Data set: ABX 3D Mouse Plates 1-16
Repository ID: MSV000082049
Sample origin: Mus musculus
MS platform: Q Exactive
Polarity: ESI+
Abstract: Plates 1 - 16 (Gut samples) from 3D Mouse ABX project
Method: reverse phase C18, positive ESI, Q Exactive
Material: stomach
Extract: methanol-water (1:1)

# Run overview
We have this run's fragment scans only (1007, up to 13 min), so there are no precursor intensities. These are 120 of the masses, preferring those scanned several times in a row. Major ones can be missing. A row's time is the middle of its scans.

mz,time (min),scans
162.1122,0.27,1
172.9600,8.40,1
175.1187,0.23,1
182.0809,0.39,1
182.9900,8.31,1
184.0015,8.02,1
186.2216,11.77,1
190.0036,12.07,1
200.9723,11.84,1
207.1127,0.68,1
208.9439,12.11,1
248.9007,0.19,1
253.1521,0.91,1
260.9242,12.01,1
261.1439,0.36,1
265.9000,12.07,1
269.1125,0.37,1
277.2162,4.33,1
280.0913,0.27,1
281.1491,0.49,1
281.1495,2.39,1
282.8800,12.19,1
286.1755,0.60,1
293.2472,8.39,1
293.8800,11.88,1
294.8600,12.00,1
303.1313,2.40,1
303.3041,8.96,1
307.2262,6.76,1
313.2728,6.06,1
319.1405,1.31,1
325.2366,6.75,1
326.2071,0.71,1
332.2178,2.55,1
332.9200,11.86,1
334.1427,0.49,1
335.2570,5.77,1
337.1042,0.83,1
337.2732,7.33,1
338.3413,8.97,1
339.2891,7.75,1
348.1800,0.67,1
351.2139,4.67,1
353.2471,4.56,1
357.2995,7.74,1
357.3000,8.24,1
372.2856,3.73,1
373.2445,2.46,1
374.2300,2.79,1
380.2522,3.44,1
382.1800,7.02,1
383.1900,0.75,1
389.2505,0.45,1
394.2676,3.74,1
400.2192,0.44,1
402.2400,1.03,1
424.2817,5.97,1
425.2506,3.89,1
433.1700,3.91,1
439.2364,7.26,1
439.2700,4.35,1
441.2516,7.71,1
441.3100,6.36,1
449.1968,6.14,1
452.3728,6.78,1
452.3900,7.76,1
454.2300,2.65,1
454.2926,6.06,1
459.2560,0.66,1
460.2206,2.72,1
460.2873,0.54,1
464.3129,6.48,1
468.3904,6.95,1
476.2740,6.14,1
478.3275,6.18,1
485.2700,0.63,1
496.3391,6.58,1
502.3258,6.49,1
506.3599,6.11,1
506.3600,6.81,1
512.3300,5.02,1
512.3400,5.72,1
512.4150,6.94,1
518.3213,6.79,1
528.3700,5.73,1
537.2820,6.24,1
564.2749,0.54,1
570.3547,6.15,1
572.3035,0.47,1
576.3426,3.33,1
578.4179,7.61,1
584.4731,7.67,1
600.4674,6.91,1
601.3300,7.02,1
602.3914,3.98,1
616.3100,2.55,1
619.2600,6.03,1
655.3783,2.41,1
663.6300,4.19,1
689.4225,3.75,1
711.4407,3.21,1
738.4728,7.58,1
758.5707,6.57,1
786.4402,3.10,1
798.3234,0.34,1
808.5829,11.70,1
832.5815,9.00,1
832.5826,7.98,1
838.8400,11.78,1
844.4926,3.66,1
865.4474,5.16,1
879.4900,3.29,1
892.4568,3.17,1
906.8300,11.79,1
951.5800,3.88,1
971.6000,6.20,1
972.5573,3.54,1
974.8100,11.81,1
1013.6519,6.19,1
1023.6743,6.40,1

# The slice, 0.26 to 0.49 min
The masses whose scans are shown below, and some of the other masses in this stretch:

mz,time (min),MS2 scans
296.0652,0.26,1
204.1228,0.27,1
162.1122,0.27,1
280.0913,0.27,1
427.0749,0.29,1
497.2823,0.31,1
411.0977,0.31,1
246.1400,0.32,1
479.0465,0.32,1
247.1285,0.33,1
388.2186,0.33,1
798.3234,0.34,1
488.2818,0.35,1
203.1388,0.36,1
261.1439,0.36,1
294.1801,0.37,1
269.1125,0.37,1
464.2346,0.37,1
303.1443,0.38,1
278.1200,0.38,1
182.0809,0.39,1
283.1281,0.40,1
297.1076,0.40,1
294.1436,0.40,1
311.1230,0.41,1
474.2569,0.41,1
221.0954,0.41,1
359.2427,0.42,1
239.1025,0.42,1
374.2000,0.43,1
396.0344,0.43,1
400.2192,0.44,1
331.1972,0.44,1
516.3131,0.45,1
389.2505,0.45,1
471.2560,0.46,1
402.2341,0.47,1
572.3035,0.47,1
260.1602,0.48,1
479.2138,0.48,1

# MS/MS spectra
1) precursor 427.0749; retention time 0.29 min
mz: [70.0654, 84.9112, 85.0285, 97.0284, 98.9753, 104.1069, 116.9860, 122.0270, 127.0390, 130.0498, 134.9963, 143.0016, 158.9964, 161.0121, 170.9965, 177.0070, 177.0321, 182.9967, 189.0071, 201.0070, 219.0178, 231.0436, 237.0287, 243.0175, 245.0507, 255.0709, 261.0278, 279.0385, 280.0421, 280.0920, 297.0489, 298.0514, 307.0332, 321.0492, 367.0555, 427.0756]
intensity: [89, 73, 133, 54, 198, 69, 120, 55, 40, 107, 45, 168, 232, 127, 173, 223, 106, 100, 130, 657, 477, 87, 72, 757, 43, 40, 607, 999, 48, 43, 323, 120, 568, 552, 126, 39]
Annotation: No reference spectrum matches. Formula candidates: C19H20N2NaO4S2+, score 0.13. Mass differences fit C2H4O2 to 367.0555. Fragments with one fitting formula: 130.0498 C5H8NO3+, 104.1069 C5H14NO+, 97.0284 C5H5O2+, 85.0285 C4H5O2+, 70.0654 C4H8N+.

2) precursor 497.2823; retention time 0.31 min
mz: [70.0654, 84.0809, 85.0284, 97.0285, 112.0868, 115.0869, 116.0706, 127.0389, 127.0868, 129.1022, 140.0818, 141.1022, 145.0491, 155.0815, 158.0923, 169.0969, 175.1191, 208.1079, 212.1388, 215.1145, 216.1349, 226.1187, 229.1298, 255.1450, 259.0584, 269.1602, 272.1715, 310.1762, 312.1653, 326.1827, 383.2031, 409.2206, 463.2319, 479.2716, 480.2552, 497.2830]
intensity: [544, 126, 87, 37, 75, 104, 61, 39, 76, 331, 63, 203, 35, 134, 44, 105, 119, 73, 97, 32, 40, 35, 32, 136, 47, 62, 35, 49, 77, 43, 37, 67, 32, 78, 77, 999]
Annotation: Tentatively Enterostatin, CC(N)C(=O)N1CCCC1C(=O)NCC(=O)N1CCCC1C(=O)NC(CCCNC(=N)N)C(=O)O or a related isomer (C21H36N8O6, [M+H]+). (p = 0.57). Class: Polypeptides.
Peak assignments:
  m/z 70.0654 C4H8N+
  m/z 84.0809 C5H10N+
  m/z 85.0284 C4H5O2+
  m/z 97.0285 C5H5O2+
  m/z 112.0868 C5H10N3+
  m/z 115.0869 C5H11N2O+
  m/z 116.0706 C5H10NO2+
  m/z 127.0389 C6H7O3+
  m/z 127.0868 C6H11N2O+
  m/z 129.1022 C6H13N2O+
  m/z 140.0818 C6H10N3O+
  m/z 141.1022 C7H13N2O+
  m/z 145.0491 C6H9O4+
  m/z 155.0815 C7H11N2O2+
  m/z 158.0923 C6H12N3O2+
  m/z 169.0969 C8H13N2O2+
  m/z 175.1191 C6H15N4O2+
  m/z 208.1079 C10H14N3O2+
  m/z 212.1388 C10H18N3O2+
  m/z 215.1145 C8H15N4O3+
  m/z 216.1349 C9H18N3O3+
  m/z 226.1187 C10H16N3O3+
  m/z 229.1298 C9H17N4O3+
  m/z 255.1450 C11H19N4O3+
  m/z 269.1602 C12H21N4O3+
  m/z 272.1715 C11H22N5O3+
  m/z 310.1762 C15H24N3O4+
  m/z 312.1653 C11H20N8O3+•
  m/z 326.1827 C14H24N5O4+
  m/z 383.2031 C16H27N6O5+
  m/z 479.2716 C21H35N8O5+ (loss of H2O)
  m/z 480.2552 C21H34N7O6+ (loss of NH3)
  m/z 497.2830 precursor

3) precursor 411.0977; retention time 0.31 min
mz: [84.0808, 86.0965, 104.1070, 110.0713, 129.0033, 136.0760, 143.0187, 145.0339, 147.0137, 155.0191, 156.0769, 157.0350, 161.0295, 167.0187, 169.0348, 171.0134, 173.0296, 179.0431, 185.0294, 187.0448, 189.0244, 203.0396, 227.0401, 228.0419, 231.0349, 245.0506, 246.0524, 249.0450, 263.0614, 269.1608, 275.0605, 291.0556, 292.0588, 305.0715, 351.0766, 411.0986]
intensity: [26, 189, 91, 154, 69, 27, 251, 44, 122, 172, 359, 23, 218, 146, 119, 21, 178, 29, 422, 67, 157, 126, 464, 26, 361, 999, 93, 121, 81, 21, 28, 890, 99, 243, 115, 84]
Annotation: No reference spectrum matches. No formula scored well. Mass differences fit C2H4O2 to 351.0766, C6H10O5 to 249.0450, C6H12O6 to 231.0349. Fragments with one fitting formula: 156.0769 C6H10N3O2+, 110.0713 C5H8N3+, 104.1070 C5H14NO+, 86.0965 C5H12N+. Possible markers: 110.0713 (histidine immonium), 86.0965 (leucine or isoleucine immonium).

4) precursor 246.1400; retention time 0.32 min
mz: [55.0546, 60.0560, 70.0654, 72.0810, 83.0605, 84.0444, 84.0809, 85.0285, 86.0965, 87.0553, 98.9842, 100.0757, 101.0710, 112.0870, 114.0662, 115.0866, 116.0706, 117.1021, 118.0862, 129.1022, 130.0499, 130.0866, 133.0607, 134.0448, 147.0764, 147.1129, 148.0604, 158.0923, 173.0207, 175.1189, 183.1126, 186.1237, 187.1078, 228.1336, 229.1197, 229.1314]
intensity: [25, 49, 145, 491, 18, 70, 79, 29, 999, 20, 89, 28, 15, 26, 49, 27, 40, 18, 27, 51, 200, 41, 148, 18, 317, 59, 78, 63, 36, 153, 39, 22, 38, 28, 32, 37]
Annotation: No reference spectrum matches. No formula scored well. Fragments with one fitting formula: 129.1022 C6H13N2O+.

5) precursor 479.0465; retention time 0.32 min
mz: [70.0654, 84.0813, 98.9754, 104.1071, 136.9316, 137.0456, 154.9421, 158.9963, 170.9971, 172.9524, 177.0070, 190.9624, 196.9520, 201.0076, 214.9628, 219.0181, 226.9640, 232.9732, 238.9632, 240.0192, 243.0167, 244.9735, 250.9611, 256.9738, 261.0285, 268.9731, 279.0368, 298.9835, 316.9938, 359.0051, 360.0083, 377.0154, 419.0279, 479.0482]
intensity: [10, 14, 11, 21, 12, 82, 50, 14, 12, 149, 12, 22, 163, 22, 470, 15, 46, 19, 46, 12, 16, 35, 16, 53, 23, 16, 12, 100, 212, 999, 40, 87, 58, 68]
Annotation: Reads as inorganic or metal-containing ion. A better scan would help confirm this. (p = 0.78)

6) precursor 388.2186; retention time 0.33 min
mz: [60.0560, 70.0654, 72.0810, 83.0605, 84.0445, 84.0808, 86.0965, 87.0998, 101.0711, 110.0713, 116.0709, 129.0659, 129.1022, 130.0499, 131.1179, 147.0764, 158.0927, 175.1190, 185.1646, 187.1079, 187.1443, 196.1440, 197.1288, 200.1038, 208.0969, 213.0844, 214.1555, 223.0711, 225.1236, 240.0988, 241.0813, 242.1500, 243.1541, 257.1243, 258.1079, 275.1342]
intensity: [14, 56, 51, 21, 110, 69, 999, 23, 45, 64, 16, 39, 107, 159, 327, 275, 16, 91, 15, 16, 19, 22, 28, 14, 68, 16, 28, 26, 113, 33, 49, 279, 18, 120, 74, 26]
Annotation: Tentatively Leu-Gln-Gln, CC(C)CC(N)C(=O)NC(CCC(N)=O)C(=O)NC(CCC(N)=O)C(=O)O or a related isomer (C16H29N5O6, [M+H]+). (p = 0.52). Class: Polypeptides.
Peak assignments:
  m/z 70.0654 C4H8N+
  m/z 72.0810 C4H10N+
  m/z 84.0445 C4H6NO+
  m/z 84.0808 C5H10N+
  m/z 86.0965 C5H12N+
  m/z 101.0711 C4H9N2O+
  m/z 110.0713 C5H8N3+
  m/z 129.1022 C6H13N2O+
  m/z 130.0499 C5H8NO3+
  m/z 131.1179 C6H15N2O+
  m/z 147.0764 C5H11N2O3+
  m/z 175.1190 C6H15N4O2+
  m/z 208.0969 C11H14NO3+
  m/z 225.1236 C11H17N2O3+
  m/z 241.0813 C10H13N2O5+
  m/z 242.1500 C11H20N3O3+
  m/z 257.1243 C10H17N4O4+
  m/z 258.1079 C10H16N3O5+
Candidates for C16H29N5O6 [M+H]+, with the chance of each:
  Leu-Gln-Gln, CC(C)CC(N)C(=O)NC(CCC(N)=O)C(=O)NC(CCC(N)=O)C(=O)O 18%
  none of these 82%

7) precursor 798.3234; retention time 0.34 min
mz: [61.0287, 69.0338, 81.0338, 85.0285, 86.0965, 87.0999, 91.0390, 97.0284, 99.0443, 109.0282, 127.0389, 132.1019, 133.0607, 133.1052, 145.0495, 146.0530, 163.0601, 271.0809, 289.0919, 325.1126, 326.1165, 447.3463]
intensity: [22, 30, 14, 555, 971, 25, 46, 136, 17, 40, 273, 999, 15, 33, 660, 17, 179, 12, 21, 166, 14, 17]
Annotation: Tentative composition C30H56NO23+. (p = 0.72).
Peak assignments:
  m/z 85.0285 C4H5O2+
  m/z 86.0965 C5H12N+
  m/z 91.0390 C3H7O3+
  m/z 97.0284 C5H5O2+
  m/z 109.0282 C6H5O2+
  m/z 127.0389 C6H7O3+
  m/z 132.1019 C6H14NO2+
  m/z 145.0495 C6H9O4+
  m/z 163.0601 C6H11O5+
  m/z 325.1126 C12H21O10+

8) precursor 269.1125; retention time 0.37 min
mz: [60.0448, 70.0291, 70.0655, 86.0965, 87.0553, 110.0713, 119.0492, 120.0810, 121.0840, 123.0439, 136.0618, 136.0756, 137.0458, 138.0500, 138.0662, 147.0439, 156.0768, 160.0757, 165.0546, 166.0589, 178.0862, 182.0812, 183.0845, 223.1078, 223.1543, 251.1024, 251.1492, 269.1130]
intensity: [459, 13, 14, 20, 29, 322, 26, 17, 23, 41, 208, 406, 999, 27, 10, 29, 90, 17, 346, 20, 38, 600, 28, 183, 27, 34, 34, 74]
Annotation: Tentatively Ser-Tyr, NC(CO)C(=O)NC(Cc1ccc(O)cc1)C(=O)O or a related isomer (C12H16N2O5, [M+H]+). (p = 0.55). Class: Carboxylic acids and derivatives.
Peak assignments:
  m/z 60.0448 C2H6NO+
  m/z 123.0439 C7H7O2+
  m/z 136.0756 C8H10NO+
  m/z 165.0546 C9H9O3+
  m/z 182.0812 C9H12NO3+ (loss of C3H5NO2)
  m/z 223.1078 C11H15N2O3+ (loss of CH2O2)
  m/z 269.1130 precursor

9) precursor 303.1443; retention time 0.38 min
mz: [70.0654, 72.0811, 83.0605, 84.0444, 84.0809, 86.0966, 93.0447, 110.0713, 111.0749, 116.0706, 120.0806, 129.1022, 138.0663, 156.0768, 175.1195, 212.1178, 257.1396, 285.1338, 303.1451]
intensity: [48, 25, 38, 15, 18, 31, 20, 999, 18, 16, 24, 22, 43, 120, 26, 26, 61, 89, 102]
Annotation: Tentatively Histidinyl-Phenylalanine, NC(Cc1cnc[nH]1)C(=O)NC(Cc1ccccc1)C(=O)O or a related isomer (C15H18N4O3, [M+H]+). (p = 0.52). Class: Carboxylic acids and derivatives.
Peak assignments:
  m/z 70.0654 C4H8N+
  m/z 110.0713 C5H8N3+
  m/z 138.0663 C6H8N3O+
  m/z 156.0768 C6H10N3O2+
  m/z 257.1396 C14H17N4O+ (loss of CH2O2)
  m/z 285.1338 C15H17N4O2+ (loss of H2O)
  m/z 303.1451 precursor
Candidates for C15H18N4O3 [M+H]+, with the chance of each:
  Histidinyl-Phenylalanine, NC(Cc1cnc[nH]1)C(=O)NC(Cc1ccccc1)C(=O)O 34%
  Phe-his, NC(Cc1ccccc1)C(=O)NC(Cc1cnc[nH]1)C(=O)O 5%
  none of these 61%

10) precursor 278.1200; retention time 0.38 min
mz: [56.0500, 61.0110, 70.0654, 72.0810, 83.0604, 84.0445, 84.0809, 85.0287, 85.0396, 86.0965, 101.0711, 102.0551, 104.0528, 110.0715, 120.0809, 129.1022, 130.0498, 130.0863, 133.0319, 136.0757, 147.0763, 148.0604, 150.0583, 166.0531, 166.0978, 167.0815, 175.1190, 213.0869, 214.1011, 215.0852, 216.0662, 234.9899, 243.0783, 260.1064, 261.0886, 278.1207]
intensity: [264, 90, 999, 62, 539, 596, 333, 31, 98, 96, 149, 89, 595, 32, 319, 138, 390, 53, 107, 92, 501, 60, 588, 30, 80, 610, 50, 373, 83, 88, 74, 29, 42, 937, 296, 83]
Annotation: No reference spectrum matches. No formula scored well. Fragments with one fitting formula: 136.0757 C8H10NO+, 120.0809 C8H10N+, 102.0551 C4H8NO2+, 86.0965 C5H12N+, 84.0809 C5H10N+, 84.0445 C4H6NO+, 72.0810 C4H10N+, 70.0654 C4H8N+, 56.0500 C3H6N+. Possible markers: 120.0809 (phenylalanine immonium), 84.0809 (lysine or pipecolate immonium), 84.0445 (glutamate or glutamine fragment).

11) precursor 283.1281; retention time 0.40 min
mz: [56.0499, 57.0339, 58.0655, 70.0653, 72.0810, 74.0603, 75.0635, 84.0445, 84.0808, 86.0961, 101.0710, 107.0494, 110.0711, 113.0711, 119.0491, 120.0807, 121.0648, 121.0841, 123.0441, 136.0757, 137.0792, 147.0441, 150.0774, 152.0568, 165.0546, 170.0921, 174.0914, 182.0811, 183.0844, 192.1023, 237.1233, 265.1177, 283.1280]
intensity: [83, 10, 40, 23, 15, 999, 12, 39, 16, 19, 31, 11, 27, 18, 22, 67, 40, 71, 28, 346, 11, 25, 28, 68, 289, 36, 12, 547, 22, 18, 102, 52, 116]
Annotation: Likely Thr-Tyr, CC(O)C(N)C(=O)NC(Cc1ccc(O)cc1)C(=O)O or a close isomer (C13H18N2O5, [M+H]+). (p = 0.76). Class: Carboxylic acids and derivatives.
Peak assignments:
  m/z 56.0499 C3H6N+
  m/z 74.0603 C3H8NO+
  m/z 120.0807 C8H10N+
  m/z 121.0648 C8H9O+
  m/z 136.0757 C8H10NO+
  m/z 165.0546 C9H9O3+
  m/z 182.0811 C9H12NO3+
  m/z 237.1233 C12H17N2O3+ (loss of CH2O2)
  m/z 265.1177 C13H17N2O4+ (loss of H2O)
  m/z 283.1280 precursor

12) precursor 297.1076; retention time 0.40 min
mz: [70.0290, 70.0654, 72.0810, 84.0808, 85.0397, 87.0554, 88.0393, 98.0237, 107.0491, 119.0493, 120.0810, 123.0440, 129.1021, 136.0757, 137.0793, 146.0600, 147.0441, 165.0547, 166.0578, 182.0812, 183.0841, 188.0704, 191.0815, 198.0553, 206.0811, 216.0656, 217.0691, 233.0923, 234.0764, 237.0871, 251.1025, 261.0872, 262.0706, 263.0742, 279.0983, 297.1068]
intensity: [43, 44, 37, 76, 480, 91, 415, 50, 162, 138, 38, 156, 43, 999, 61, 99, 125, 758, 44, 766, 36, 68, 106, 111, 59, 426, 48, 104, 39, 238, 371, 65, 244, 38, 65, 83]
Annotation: Likely Aspartyltyrosine, NC(CC(=O)O)C(=O)NC(Cc1ccc(O)cc1)C(=O)O or a close isomer (C13H16N2O6, [M+H]+). (p = 0.72). Class: Carboxylic acids and derivatives.
Peak assignments:
  m/z 70.0290 C3H4NO+
  m/z 70.0654 C4H8N+
  m/z 84.0808 C5H10N+
  m/z 85.0397 C3H5N2O+
  m/z 87.0554 C3H7N2O+
  m/z 88.0393 C3H6NO2+
  m/z 98.0237 C4H4NO2+
  m/z 107.0491 C7H7O+
  m/z 119.0493 C8H7O+
  m/z 123.0440 C7H7O2+
  m/z 129.1021 C6H13N2O+
  m/z 136.0757 C8H10NO+
  m/z 146.0600 C9H8NO+
  m/z 147.0441 C9H7O2+
  m/z 165.0547 C9H9O3+
  m/z 182.0812 C9H12NO3+
  m/z 188.0704 C11H10NO2+
  m/z 191.0815 C10H11N2O2+
  m/z 198.0553 C12H8NO2+
  m/z 206.0811 C11H12NO3+ (loss of C2H5NO3)
  m/z 216.0656 C12H10NO3+
  m/z 233.0923 C12H13N2O3+ (loss of CH2O2 + H2O)
  m/z 237.0871 C11H13N2O4+ (loss of C2H4O2)
  m/z 251.1025 C12H15N2O4+ (loss of CH2O2)
  m/z 261.0872 C13H13N2O4+ (loss of 2 H2O)
  m/z 262.0706 C13H12NO5+ (loss of H2O + NH3)
  m/z 279.0983 C13H15N2O5+ (loss of H2O)
  m/z 297.1068 precursor

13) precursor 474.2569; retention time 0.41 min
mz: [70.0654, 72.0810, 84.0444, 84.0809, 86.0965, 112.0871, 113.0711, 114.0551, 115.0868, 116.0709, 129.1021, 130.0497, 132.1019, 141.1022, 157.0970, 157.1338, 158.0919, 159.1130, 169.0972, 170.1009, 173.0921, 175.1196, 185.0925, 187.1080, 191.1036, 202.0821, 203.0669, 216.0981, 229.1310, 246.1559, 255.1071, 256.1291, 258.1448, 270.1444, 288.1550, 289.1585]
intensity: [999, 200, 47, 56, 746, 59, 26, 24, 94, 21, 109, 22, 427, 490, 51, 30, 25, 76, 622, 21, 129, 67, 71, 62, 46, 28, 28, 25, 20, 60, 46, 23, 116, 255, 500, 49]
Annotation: Tentative composition C20H36N5O8+. (p = 0.67).
Peak assignments:
  m/z 70.0654 C4H8N+
  m/z 72.0810 C4H10N+
  m/z 84.0444 C4H6NO+
  m/z 84.0809 C5H10N+
  m/z 86.0965 C5H12N+
  m/z 112.0871 C5H10N3+
  m/z 115.0868 C5H11N2O+
  m/z 129.1021 C6H13N2O+
  m/z 132.1019 C6H14NO2+
  m/z 141.1022 C7H13N2O+
  m/z 157.0970 C7H13N2O2+
  m/z 159.1130 C7H15N2O2+
  m/z 169.0972 C8H13N2O2+
  m/z 173.0921 C7H13N2O3+
  m/z 175.1196 C6H15N4O2+
  m/z 185.0925 C8H13N2O3+
  m/z 187.1080 C8H15N2O3+
  m/z 191.1036 C7H15N2O4+
  m/z 246.1559 C9H20N5O3+
  m/z 255.1071 C9H19O8+
  m/z 258.1448 C11H20N3O4+
  m/z 270.1444 C12H20N3O4+
  m/z 288.1550 C12H22N3O5+
Candidates for C20H35N5O8 [M+H]+, with the chance of each:
  CC(NC(=O)C1CCCN1C(=O)C(CO)NC(=O)C(N)C(C)C)C(=O)NC(C(=O)O)C(C)O (in silico) 15%
  none of these 85%

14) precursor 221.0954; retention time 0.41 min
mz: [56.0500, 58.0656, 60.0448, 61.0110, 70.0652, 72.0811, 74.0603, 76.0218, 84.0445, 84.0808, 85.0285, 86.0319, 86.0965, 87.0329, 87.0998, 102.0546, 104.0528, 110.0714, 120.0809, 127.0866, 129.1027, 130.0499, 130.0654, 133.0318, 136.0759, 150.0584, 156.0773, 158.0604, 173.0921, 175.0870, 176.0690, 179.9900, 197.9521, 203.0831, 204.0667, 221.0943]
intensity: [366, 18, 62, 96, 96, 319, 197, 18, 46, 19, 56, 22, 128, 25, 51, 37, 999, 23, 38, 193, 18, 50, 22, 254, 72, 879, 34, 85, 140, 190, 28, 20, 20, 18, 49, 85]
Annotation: Tentatively Alanyl-methionine, CSCCC(NC(=O)C(C)N)C(=O)O or a related isomer (C8H16N2O3S, [M+H]+). (p = 0.55). Class: Carboxylic acids and derivatives.
Peak assignments:
  m/z 56.0500 C3H6N+
  m/z 60.0448 C2H6NO+
  m/z 61.0110 C2H5S+
  m/z 70.0652 C4H8N+
  m/z 72.0811 C4H10N+
  m/z 74.0603 C3H8NO+
  m/z 84.0445 C4H6NO+
  m/z 85.0285 C4H5O2+
  m/z 86.0965 C5H12N+
  m/z 104.0528 C4H10NS+
  m/z 127.0866 C6H11N2O+ (loss of C2H6O2S)
  m/z 130.0499 C5H8NO3+ (loss of C3H9NS)
  m/z 133.0318 C5H9O2S+ (loss of C3H8N2O)
  m/z 136.0759 C8H10NO+
  m/z 150.0584 C5H12NO2S+ (loss of C3H5NO)
  m/z 173.0921 C7H13N2O3+ (loss of CH4S)
  m/z 221.0943 precursor

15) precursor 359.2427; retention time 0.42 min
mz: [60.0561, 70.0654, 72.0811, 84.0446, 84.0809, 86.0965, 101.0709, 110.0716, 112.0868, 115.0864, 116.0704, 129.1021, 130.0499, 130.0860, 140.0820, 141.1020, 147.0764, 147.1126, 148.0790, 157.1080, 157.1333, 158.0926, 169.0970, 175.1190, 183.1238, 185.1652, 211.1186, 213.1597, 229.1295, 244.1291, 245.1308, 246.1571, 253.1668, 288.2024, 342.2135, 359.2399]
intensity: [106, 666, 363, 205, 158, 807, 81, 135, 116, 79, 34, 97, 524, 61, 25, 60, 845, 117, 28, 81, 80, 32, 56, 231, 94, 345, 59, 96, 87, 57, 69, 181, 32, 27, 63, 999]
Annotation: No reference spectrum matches. No formula scored well. Fragments with one fitting formula: 169.0970 C8H13N2O2+, 157.1333 C8H17N2O+, 157.1080 C6H13N4O+, 147.1126 C6H15N2O2+, 147.0764 C5H11N2O3+, 141.1020 C7H13N2O+, 130.0860 C6H12NO2+, 130.0499 C5H8NO3+, 129.1021 C6H13N2O+, 115.0864 C5H11N2O+, 112.0868 C5H10N3+, 110.0716 C5H8N3+, 101.0709 C4H9N2O+, 86.0965 C5H12N+, 84.0809 C5H10N+, 84.0446 C4H6NO+, 72.0811 C4H10N+, 70.0654 C4H8N+. Possible markers: 110.0716 (histidine immonium), 86.0965 (leucine or isoleucine immonium), 84.0809 (lysine or pipecolate immonium).

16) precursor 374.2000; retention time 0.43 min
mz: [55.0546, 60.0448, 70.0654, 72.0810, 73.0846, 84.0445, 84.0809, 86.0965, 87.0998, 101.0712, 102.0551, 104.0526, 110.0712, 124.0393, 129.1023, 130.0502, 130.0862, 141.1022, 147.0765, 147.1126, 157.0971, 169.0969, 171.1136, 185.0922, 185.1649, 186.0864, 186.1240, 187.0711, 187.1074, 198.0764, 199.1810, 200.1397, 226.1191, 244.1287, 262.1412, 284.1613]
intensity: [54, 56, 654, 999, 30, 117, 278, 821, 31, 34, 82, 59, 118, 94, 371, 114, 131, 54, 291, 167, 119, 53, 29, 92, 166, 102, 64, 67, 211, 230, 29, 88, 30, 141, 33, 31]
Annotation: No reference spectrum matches. No formula scored well. Fragments with one fitting formula: 169.0969 C8H13N2O2+, 157.0971 C7H13N2O2+, 147.1126 C6H15N2O2+, 147.0765 C5H11N2O3+, 141.1022 C7H13N2O+, 130.0862 C6H12NO2+, 130.0502 C5H8NO3+, 129.1023 C6H13N2O+, 124.0393 C6H6NO2+, 110.0712 C5H8N3+, 102.0551 C4H8NO2+, 86.0965 C5H12N+, 84.0809 C5H10N+, 84.0445 C4H6NO+, 72.0810 C4H10N+, 70.0654 C4H8N+, 60.0448 C2H6NO+, 55.0546 C4H7+. Possible markers: 86.0965 (leucine or isoleucine immonium), 84.0809 (lysine or pipecolate immonium), 70.0654 (proline immonium).

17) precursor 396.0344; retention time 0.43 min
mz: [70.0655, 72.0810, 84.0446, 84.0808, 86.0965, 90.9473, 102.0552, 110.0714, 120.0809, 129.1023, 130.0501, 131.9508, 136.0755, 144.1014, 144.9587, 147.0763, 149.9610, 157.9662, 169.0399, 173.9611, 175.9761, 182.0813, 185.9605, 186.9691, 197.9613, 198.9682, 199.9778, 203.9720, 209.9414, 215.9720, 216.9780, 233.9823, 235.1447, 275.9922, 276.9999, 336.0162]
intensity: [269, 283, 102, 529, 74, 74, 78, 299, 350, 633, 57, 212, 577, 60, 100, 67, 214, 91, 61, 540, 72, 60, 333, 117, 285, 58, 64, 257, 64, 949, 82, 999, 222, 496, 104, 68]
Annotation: Reads as inorganic or metal-containing ion. A better scan would help confirm this. (p = 0.78)

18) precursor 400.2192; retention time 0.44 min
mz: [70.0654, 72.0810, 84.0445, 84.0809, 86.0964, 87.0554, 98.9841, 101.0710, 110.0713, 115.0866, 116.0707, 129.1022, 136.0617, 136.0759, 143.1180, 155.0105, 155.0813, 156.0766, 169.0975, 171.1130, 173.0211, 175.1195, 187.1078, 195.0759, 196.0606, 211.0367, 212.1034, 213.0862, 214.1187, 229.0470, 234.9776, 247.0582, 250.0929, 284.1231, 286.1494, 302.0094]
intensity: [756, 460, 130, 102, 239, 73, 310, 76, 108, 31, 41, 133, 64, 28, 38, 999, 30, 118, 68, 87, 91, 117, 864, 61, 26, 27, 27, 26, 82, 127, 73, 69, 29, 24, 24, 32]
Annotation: C17H30N5O6+; most likely C17H29N5O6 as [M+H]+. No structure assigned. (p = 0.89).
Peak assignments:
  m/z 70.0654 C4H8N+
  m/z 72.0810 C4H10N+
  m/z 84.0445 C4H6NO+
  m/z 84.0809 C5H10N+
  m/z 86.0964 C5H12N+
  m/z 87.0554 C3H7N2O+
  m/z 101.0710 C4H9N2O+
  m/z 110.0713 C5H8N3+
  m/z 116.0707 C5H10NO2+
  m/z 129.1022 C6H13N2O+
  m/z 136.0617 C5H6N5+
  m/z 156.0766 C6H10N3O2+
  m/z 169.0975 C8H13N2O2+
  m/z 171.1130 C8H15N2O2+
  m/z 175.1195 C6H15N4O2+
  m/z 187.1078 C8H15N2O3+
  m/z 195.0759 C9H11N2O3+
  m/z 214.1187 C9H16N3O3+
Candidates for C17H29N5O6 [M+H]+, with the chance of each:
  CC(NC(=O)C1CCCN1C(=O)C(CC(N)=O)NC(=O)C(N)C(C)C)C(=O)O (in silico) 15%
  none of these 85%

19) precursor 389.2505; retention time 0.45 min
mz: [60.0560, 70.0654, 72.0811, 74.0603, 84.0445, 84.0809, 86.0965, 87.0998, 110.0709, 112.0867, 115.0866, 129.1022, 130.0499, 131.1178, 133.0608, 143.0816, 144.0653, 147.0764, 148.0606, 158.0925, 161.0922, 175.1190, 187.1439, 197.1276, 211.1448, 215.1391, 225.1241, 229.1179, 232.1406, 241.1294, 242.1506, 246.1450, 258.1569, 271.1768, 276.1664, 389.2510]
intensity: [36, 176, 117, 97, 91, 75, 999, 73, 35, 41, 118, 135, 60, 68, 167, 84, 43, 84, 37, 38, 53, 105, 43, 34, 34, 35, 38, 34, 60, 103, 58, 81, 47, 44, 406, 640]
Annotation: Tentative composition C16H33N6O5+. (p = 0.62).
Peak assignments:
  m/z 70.0654 C4H8N+
  m/z 72.0811 C4H10N+
  m/z 74.0603 C3H8NO+
  m/z 84.0445 C4H6NO+
  m/z 84.0809 C5H10N+
  m/z 86.0965 C5H12N+
  m/z 112.0867 C5H10N3+
  m/z 115.0866 C5H11N2O+
  m/z 129.1022 C6H13N2O+
  m/z 130.0499 C5H8NO3+
  m/z 131.1178 C6H15N2O+
  m/z 133.0608 C4H9N2O3+
  m/z 143.0816 C6H11N2O2+
  m/z 144.0653 C6H10NO3+
  m/z 147.0764 C5H11N2O3+
  m/z 161.0922 C6H13N2O3+
  m/z 175.1190 C6H15N4O2+
  m/z 187.1439 C9H19N2O2+
  m/z 232.1406 C8H18N5O3+
  m/z 241.1294 C10H17N4O3+
  m/z 242.1506 C11H20N3O3+
  m/z 246.1450 C10H20N3O4+
  m/z 258.1569 C10H20N5O3+
  m/z 271.1768 C12H23N4O3+
  m/z 276.1664 C10H22N5O4+
  m/z 389.2510 precursor

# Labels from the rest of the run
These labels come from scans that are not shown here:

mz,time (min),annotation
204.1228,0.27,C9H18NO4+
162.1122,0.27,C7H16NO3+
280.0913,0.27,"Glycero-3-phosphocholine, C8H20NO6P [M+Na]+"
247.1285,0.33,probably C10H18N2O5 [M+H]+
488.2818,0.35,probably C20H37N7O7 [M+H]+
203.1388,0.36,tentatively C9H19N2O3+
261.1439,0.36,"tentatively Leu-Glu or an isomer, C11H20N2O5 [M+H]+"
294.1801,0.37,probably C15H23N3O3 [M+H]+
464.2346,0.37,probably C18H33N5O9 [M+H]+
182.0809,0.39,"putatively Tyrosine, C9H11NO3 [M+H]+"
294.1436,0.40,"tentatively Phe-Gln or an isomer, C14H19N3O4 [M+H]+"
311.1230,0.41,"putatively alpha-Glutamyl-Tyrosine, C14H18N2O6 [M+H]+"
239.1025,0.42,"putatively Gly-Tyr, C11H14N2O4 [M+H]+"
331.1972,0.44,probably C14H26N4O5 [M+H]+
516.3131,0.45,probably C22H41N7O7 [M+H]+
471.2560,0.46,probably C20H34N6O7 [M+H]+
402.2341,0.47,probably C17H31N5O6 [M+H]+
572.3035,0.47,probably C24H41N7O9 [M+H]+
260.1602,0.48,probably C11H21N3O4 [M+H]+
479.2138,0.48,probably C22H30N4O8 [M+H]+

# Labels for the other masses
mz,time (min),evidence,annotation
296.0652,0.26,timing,probably [M+K]+ of the molecule that gives 280.0913 (Glycero-3-phosphocholine)
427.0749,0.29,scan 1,no label
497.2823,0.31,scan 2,"tentatively Enterostatin or an isomer, C21H36N8O6 [M+H]+"
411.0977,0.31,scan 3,no label
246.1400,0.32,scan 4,no label
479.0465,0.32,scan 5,probably an inorganic or metal-containing ion
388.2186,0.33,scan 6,"tentatively Leu-Gln-Gln or an isomer, C16H29N5O6 [M+H]+"
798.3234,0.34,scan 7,tentatively C30H56NO23+
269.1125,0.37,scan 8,"tentatively Ser-Tyr or an isomer, C12H16N2O5 [M+H]+"
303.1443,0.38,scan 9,"tentatively Histidinyl-Phenylalanine or an isomer, C15H18N4O3 [M+H]+"
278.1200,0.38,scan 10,no label
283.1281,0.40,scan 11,"likely Thr-Tyr or an isomer, C13H18N2O5 [M+H]+"
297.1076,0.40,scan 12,"likely Aspartyltyrosine or an isomer, C13H16N2O6 [M+H]+"
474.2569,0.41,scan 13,tentatively C20H36N5O8+
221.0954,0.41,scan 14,"tentatively Alanyl-methionine or an isomer, C8H16N2O3S [M+H]+"
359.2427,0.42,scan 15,no label
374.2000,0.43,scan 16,no label
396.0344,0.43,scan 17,probably an inorganic or metal-containing ion
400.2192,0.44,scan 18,probably C17H29N5O6 [M+H]+
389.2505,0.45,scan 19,tentatively C16H33N6O5+

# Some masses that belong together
- At 0.27 min, 2 masses probably come from one molecule, Glycero-3-phosphocholine (C8H20NO6P): 280.0913 [M+Na]+ and 296.0652 [M+K]+.